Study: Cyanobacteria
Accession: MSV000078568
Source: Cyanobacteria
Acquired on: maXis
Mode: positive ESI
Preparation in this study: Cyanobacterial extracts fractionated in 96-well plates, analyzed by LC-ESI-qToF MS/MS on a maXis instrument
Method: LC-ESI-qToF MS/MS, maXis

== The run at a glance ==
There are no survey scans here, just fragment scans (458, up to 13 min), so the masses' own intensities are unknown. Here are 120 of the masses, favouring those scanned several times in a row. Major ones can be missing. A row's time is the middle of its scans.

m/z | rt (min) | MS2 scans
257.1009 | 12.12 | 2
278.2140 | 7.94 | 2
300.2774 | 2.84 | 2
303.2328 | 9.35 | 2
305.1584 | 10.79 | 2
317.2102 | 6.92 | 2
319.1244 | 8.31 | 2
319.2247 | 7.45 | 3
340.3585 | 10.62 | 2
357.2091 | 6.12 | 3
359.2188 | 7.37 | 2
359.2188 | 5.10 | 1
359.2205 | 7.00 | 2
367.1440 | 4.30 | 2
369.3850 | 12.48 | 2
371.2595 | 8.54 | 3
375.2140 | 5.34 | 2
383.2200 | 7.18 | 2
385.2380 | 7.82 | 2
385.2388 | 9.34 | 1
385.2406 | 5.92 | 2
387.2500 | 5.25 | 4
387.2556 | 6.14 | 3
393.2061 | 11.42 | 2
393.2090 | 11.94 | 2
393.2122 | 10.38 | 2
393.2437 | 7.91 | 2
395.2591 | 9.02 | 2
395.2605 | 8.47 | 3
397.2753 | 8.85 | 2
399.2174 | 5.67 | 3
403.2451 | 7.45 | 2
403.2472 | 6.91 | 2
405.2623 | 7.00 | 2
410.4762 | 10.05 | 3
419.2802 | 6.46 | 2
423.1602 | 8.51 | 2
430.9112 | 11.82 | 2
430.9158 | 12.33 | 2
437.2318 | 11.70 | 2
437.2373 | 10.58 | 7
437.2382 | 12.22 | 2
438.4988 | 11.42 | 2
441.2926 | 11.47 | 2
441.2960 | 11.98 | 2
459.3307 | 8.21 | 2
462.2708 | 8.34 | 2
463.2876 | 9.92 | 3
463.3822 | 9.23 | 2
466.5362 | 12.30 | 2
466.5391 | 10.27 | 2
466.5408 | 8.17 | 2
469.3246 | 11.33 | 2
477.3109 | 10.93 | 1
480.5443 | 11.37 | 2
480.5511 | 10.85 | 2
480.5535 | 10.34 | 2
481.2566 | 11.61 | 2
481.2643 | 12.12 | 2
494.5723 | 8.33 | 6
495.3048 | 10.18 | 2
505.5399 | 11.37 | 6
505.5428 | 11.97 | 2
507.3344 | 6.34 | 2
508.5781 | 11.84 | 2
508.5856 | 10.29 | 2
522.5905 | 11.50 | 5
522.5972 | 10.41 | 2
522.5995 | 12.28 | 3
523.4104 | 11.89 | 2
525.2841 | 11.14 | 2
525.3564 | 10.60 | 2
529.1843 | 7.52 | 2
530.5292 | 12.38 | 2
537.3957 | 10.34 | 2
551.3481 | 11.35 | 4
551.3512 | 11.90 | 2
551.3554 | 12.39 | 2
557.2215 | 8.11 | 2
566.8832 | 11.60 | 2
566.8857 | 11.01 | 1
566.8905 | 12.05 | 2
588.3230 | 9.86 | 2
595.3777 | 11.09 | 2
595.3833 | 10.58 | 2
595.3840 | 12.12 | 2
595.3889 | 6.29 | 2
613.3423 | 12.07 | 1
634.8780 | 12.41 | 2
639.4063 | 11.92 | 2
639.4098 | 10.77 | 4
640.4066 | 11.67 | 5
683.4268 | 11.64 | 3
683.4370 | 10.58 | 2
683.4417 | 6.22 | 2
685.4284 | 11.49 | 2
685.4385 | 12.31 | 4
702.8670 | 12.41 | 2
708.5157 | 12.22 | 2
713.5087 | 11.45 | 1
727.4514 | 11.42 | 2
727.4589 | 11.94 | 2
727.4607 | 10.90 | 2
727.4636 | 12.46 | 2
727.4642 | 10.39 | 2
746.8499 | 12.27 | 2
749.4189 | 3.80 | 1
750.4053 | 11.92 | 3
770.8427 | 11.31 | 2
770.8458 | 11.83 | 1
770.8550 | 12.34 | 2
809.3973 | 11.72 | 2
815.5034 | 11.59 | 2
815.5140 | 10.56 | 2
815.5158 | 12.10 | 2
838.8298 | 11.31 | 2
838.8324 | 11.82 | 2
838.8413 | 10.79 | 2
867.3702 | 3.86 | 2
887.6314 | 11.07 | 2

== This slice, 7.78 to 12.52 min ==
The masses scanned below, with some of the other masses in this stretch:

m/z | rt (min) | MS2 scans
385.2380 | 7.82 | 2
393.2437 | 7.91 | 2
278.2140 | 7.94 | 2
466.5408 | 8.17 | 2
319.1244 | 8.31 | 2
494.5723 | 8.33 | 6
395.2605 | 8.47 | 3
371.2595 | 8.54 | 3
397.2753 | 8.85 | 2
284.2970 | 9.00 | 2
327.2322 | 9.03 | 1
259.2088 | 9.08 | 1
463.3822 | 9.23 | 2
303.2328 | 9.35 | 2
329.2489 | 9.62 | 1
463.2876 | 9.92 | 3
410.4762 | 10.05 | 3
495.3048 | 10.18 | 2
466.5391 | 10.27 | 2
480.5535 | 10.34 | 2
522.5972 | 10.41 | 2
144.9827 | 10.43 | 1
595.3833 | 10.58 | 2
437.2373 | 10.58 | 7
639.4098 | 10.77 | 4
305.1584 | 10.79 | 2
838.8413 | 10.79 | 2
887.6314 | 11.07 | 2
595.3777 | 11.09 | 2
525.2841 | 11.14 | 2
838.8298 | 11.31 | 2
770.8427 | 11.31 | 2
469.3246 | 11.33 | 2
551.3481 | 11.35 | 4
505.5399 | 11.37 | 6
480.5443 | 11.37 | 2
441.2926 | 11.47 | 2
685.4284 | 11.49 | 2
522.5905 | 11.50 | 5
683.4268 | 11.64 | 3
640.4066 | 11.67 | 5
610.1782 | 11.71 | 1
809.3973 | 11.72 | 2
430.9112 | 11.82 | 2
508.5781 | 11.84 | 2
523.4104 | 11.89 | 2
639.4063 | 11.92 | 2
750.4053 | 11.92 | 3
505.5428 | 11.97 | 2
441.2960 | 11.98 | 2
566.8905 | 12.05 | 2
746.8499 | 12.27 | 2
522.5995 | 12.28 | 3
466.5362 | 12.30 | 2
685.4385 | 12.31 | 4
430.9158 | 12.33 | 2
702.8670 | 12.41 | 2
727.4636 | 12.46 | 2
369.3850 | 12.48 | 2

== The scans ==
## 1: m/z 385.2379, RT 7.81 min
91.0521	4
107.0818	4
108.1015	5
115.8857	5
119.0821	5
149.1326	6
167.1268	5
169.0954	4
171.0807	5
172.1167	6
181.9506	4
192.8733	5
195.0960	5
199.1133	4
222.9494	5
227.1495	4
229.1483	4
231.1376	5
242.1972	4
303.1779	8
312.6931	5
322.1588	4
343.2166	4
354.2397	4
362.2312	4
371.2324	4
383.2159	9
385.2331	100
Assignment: Best ion formula, uncertain: C22H34NaO4+. A better scan would help confirm this.

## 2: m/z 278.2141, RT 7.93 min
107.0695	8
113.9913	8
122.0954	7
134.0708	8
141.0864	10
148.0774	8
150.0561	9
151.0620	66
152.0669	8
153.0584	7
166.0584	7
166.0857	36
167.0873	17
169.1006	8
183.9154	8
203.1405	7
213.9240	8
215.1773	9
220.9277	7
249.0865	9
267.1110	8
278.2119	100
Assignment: Tentatively 2-Ethylhexyl 4-(dimethylamino)benzoate, CCCCC(CC)COC(=O)c1ccc(N(C)C)cc1 or a related isomer (C17H27NO2, [M+H]+). Estimated probability 0.63. Likely class: Benzene and substituted derivatives.
Annotated peaks:
  278.2119 precursor
  215.1773 C16H23+ loss of CH5NO2
  166.0857 C9H12NO2+ loss of C8H16
  150.0561 C8H8NO2+ loss of C9H20
  148.0774 C9H10NO+ loss of C8H18O
  122.0954 C8H12N+ loss of C9H16O2
Ranked candidates for C17H27NO2 [M+H]+:
  2-Ethylhexyl 4-(dimethylamino)benzoate, CCCCC(CC)COC(=O)c1ccc(N(C)C)cc1 34%
  Terbucarb, CNC(=O)Oc1c(C(C)(C)C)cc(C)cc1C(C)(C)C 4%
  octyl 4-(dimethylamino)benzoate, CCCCCCCCOC(=O)c1ccc(N(C)C)cc1 3%
  none of these 59%

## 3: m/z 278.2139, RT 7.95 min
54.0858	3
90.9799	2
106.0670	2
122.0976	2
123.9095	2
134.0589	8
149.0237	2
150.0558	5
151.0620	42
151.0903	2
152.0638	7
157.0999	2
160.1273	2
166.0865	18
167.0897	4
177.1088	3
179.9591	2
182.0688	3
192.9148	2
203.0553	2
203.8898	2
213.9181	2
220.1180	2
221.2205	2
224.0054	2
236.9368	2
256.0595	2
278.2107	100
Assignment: Tentatively 2-Ethylhexyl 4-(dimethylamino)benzoate, CCCCC(CC)COC(=O)c1ccc(N(C)C)cc1 or a related isomer (C17H27NO2, [M+H]+). Estimated probability 0.59. Likely class: Benzene and substituted derivatives. A better scan would help confirm this.
Annotated peaks:
  278.2107 precursor
  166.0865 C9H12NO2+ loss of C8H16
  150.0558 C8H8NO2+ loss of C9H20
  134.0589 C8H8NO+ loss of C9H20O
  122.0976 C8H12N+ loss of C9H16O2
Ranked candidates for C17H27NO2 [M+H]+:
  2-Ethylhexyl 4-(dimethylamino)benzoate, CCCCC(CC)COC(=O)c1ccc(N(C)C)cc1 27%
  Terbucarb, CNC(=O)Oc1c(C(C)(C)C)cc(C)cc1C(C)(C)C 3%
  octyl 4-(dimethylamino)benzoate, CCCCCCCCOC(=O)c1ccc(N(C)C)cc1 3%
  none of these 67%

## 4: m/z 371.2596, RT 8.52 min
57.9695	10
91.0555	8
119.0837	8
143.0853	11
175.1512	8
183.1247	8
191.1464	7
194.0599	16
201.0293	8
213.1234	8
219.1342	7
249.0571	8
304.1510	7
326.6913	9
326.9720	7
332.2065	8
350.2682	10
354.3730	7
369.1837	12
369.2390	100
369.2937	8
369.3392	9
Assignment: Best ion formula, uncertain: C22H36NaO3+. Another ion of the same compound would help confirm this.

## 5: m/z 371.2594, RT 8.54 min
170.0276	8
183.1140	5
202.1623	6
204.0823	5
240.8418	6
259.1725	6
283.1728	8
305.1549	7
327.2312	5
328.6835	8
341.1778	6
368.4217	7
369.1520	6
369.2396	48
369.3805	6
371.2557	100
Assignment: Best ion formula, uncertain: C22H36NaO3+. Another ion of the same compound would help confirm this.

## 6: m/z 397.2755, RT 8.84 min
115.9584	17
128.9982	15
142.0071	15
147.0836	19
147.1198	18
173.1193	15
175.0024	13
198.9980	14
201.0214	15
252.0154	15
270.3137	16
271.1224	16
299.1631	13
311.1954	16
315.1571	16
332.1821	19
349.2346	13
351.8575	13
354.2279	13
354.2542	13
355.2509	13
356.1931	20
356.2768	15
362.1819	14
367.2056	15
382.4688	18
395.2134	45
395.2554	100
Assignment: Best ion formula, uncertain: C24H38NaO3+. Another ion of the same compound would help confirm this.

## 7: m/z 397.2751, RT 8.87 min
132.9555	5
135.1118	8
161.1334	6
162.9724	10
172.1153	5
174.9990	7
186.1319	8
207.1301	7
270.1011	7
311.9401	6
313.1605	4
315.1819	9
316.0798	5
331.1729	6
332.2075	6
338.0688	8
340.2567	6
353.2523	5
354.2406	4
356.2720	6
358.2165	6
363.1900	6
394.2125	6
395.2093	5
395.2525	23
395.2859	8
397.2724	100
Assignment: Best ion formula, uncertain: C24H38NaO3+. Another ion of the same compound would help confirm this.

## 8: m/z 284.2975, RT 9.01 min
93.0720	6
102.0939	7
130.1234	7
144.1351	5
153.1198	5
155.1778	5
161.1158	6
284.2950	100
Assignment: Likely formula C18H37NO ([M+H]+, ion C18H38NO+).

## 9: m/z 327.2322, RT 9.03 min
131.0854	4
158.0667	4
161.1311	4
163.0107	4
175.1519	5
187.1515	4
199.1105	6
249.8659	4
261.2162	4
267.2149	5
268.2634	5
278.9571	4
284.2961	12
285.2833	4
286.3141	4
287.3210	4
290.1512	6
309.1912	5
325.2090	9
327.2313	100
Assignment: Best ion formula, uncertain: C20H32NaO2+. Another ion of the same compound would help confirm this.

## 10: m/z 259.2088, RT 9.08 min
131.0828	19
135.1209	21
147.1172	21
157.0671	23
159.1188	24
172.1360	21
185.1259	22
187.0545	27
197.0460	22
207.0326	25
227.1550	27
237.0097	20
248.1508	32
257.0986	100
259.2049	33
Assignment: Best ion formula, uncertain: C18H27O+. A better scan would help confirm this. Some main peaks are unassigned, so the spectrum may be mixed.

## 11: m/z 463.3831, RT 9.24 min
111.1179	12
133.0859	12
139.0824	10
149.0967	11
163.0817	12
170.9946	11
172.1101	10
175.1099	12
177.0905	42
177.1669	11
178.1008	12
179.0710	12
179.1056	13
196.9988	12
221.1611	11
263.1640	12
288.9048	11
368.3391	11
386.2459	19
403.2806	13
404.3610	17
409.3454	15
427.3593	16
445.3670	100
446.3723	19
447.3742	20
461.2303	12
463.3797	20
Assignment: Best ion formula, uncertain: C29H51O4+. A better scan would help confirm this. Estimated probability 0.74.
Annotated peaks:
  463.3797 precursor
  445.3670 C29H49O3+ loss of H2O
  427.3593 C29H47O2+ loss of 2 H2O
  409.3454 C29H45O+ loss of 3 H2O
  263.1640 C16H23O3+
  179.1056 C11H15O2+
  179.0710 C10H11O3+
  177.0905 C11H13O2+
  175.1099 C12H15O+
  149.0967 C10H13O+
  111.1179 C8H15+

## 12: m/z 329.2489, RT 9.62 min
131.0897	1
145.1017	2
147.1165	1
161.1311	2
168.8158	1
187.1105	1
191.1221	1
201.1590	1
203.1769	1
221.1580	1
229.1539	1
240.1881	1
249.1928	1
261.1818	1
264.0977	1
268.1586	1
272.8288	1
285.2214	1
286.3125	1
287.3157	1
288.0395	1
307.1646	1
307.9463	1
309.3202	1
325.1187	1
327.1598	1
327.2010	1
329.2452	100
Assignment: Best ion formula, uncertain: C22H33O2+.

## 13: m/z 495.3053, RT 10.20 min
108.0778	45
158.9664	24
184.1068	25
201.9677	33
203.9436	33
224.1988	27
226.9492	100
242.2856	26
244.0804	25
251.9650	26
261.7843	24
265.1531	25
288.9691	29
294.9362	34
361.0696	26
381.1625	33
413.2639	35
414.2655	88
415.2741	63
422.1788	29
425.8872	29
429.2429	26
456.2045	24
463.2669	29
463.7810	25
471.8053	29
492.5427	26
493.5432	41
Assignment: Best ion formula, uncertain: C29H45NaO3P+. Another ion of the same compound would help confirm this.

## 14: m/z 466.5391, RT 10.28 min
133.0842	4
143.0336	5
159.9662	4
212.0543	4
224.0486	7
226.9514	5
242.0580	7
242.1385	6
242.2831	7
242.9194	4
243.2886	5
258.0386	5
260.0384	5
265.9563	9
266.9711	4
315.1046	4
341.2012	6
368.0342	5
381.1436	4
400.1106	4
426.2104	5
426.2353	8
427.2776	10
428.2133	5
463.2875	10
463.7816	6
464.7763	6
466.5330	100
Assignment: Best ion formula, uncertain: C32H68N+. A better scan would help confirm this.

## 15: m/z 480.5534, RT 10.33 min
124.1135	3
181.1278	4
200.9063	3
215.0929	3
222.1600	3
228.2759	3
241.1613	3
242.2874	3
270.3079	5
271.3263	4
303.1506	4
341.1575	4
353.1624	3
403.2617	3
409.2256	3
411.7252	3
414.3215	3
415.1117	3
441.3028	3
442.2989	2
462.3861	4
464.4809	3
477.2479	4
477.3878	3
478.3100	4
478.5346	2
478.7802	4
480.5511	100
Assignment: Best ion formula, uncertain: C33H70N+. A better scan would help confirm this.

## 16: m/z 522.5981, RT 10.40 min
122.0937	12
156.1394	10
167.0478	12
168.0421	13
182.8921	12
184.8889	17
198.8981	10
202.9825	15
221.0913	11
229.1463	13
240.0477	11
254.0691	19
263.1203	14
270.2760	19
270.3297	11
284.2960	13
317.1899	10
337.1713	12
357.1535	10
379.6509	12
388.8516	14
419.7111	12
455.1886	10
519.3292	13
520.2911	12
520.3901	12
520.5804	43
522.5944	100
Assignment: Best ion formula, uncertain: C36H76N+. Some main peaks are unassigned, so the spectrum may be mixed.

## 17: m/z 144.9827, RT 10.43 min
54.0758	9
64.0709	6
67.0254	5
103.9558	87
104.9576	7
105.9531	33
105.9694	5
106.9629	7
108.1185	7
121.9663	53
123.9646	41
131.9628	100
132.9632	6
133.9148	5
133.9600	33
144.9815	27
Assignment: Reads as inorganic or metal-containing ion. Estimated probability 0.80.

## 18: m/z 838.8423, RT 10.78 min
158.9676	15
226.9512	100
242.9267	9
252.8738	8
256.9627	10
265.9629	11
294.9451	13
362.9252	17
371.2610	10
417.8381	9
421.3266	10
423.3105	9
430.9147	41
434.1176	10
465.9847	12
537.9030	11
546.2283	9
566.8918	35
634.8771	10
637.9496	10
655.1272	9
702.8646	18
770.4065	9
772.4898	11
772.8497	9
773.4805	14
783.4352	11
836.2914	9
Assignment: Reads as salt cluster ion. A better scan would help confirm this. Estimated probability 0.91.

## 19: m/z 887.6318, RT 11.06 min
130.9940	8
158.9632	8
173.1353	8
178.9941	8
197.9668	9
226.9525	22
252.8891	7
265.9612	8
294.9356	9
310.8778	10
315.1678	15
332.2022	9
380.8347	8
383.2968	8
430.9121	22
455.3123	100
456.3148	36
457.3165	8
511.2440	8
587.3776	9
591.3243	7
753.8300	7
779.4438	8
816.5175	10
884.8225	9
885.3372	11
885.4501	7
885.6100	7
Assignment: Best ion formula, uncertain: C54H88NaO8+. A better scan would help confirm this. Some main peaks are unassigned, so the spectrum may be mixed.

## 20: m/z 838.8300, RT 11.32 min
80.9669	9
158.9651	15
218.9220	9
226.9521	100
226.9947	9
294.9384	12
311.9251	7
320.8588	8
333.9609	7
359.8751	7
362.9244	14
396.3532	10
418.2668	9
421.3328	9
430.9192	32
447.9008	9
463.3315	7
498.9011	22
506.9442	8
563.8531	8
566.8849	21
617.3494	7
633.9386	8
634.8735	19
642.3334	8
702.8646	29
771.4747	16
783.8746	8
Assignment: Probably not a sample metabolite as such: salt cluster ion, C12H8O20F6Na11+. A better scan would help confirm this. Estimated probability 0.58.

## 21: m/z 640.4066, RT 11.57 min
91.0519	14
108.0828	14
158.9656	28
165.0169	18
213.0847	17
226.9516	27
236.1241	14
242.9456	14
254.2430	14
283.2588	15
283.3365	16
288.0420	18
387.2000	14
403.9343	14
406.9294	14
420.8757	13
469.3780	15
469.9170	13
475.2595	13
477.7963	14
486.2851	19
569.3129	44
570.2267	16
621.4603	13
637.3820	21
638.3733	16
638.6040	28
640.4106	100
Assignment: Best ion formula, uncertain: C33H60NaO10+. What was isolated is the M+1 isotope of that ion.

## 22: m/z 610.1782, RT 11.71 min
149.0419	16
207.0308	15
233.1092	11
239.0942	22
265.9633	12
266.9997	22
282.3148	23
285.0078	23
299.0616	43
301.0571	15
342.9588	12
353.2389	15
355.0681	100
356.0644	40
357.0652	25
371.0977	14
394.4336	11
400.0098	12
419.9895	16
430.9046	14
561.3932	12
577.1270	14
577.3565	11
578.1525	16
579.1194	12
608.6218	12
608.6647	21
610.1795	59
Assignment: Best ion formula, uncertain: C27H32NO15+. A better scan would help confirm this. Estimated probability 0.72.
Annotated peaks:
  610.1795 precursor
  578.1525 C26H28NO14+ loss of CH4O
  400.0098 C14H10NO13+
  371.0977 C16H19O10+
  357.0652 C11H17O13+
  301.0571 C12H13O9+
  299.0616 C9H15O11+
  285.0078 C7H9O12+
  266.9997 C7H7O11+

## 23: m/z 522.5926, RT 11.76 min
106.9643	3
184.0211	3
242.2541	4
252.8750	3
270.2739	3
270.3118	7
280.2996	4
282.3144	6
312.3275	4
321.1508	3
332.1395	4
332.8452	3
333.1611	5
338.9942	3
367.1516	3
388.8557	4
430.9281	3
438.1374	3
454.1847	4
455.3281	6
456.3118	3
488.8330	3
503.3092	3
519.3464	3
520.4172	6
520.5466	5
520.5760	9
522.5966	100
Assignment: Best ion formula, uncertain: C36H76N+. A better scan would help confirm this.

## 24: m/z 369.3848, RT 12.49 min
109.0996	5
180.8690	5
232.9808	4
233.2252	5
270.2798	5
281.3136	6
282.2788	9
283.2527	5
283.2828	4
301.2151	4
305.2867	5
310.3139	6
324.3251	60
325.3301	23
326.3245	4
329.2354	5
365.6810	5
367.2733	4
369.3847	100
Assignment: [M+H]+ of C23H48N2O; probably Stearamidopropyl dimethylamine, CCCCCCCCCCCCCCCCCC(=O)NCCCN(C)C or a near isomer. Estimated probability 0.75. Likely class: Fatty Acyls.
Annotated peaks:
  369.3847 precursor
  324.3251 C21H42NO+ loss of C2H7N
  310.3139 C20H40NO+ loss of C3H9N
  282.2788 C18H36NO+ loss of C5H13N
  270.2798 C17H36NO+ loss of C6H13N
  109.0996 C8H13+

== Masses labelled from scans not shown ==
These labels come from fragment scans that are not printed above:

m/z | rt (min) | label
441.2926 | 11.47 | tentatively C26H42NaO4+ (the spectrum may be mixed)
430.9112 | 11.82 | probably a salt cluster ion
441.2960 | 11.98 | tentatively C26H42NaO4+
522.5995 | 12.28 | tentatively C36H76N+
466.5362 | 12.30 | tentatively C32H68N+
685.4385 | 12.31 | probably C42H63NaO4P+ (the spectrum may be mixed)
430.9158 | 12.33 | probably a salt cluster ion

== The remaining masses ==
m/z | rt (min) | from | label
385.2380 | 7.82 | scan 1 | tentatively C22H34NaO4+
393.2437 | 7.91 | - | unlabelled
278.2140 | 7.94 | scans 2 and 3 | tentatively 2-Ethylhexyl 4-(dimethylamino)benzoate or an isomer, C17H27NO2 [M+H]+
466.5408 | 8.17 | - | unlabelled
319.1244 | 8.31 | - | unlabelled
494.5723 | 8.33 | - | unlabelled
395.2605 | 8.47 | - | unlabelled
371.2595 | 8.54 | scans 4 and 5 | tentatively C22H36NaO3+
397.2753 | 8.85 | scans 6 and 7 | tentatively C24H38NaO3+
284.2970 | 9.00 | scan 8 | probably C18H37NO [M+H]+
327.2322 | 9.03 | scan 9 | tentatively C20H32NaO2+
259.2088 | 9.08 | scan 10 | tentatively C18H27O+ (the spectrum may be mixed)
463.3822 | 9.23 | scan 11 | tentatively C29H51O4+
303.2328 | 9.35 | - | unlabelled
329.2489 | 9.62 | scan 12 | tentatively C22H33O2+
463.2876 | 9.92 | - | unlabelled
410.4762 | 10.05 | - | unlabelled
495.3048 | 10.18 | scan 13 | tentatively C29H45NaO3P+
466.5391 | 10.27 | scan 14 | tentatively C32H68N+
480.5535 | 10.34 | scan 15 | tentatively C33H70N+
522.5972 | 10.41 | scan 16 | tentatively C36H76N+ (the spectrum may be mixed)
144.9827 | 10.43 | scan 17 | probably an inorganic or metal-containing ion
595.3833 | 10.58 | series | probably a PEG-type polymer or detergent, in a series with steps of C2H4O
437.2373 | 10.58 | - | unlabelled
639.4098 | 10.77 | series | probably a PEG-type polymer or detergent, in a series with steps of C2H4O
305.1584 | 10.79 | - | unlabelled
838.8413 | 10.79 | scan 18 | probably a salt cluster ion
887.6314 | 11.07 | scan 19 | tentatively C54H88NaO8+ (the spectrum may be mixed)
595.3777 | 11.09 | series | probably a PEG-type polymer or detergent, in a series with steps of C2H4O
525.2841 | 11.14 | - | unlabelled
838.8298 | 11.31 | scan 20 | probably a salt cluster ion
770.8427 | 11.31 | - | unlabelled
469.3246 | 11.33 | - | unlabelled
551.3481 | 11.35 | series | probably a PEG-type polymer or detergent, in a series with steps of C2H4O
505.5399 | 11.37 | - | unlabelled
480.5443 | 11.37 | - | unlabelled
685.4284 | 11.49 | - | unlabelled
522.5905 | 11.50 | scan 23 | tentatively C36H76N+
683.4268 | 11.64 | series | probably a PEG-type polymer or detergent, in a series with steps of C2H4O
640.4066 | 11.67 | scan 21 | perhaps an isotope peak of C33H60NaO10+
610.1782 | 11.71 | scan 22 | tentatively C27H32NO15+
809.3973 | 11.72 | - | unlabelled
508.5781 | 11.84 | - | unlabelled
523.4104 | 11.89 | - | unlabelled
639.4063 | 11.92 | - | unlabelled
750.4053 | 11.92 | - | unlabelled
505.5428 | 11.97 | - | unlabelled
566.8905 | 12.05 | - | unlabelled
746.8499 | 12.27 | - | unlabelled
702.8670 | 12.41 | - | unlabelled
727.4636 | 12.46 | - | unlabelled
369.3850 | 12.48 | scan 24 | likely Stearamidopropyl dimethylamine or an isomer, C23H48N2O [M+H]+, usually a lab contaminant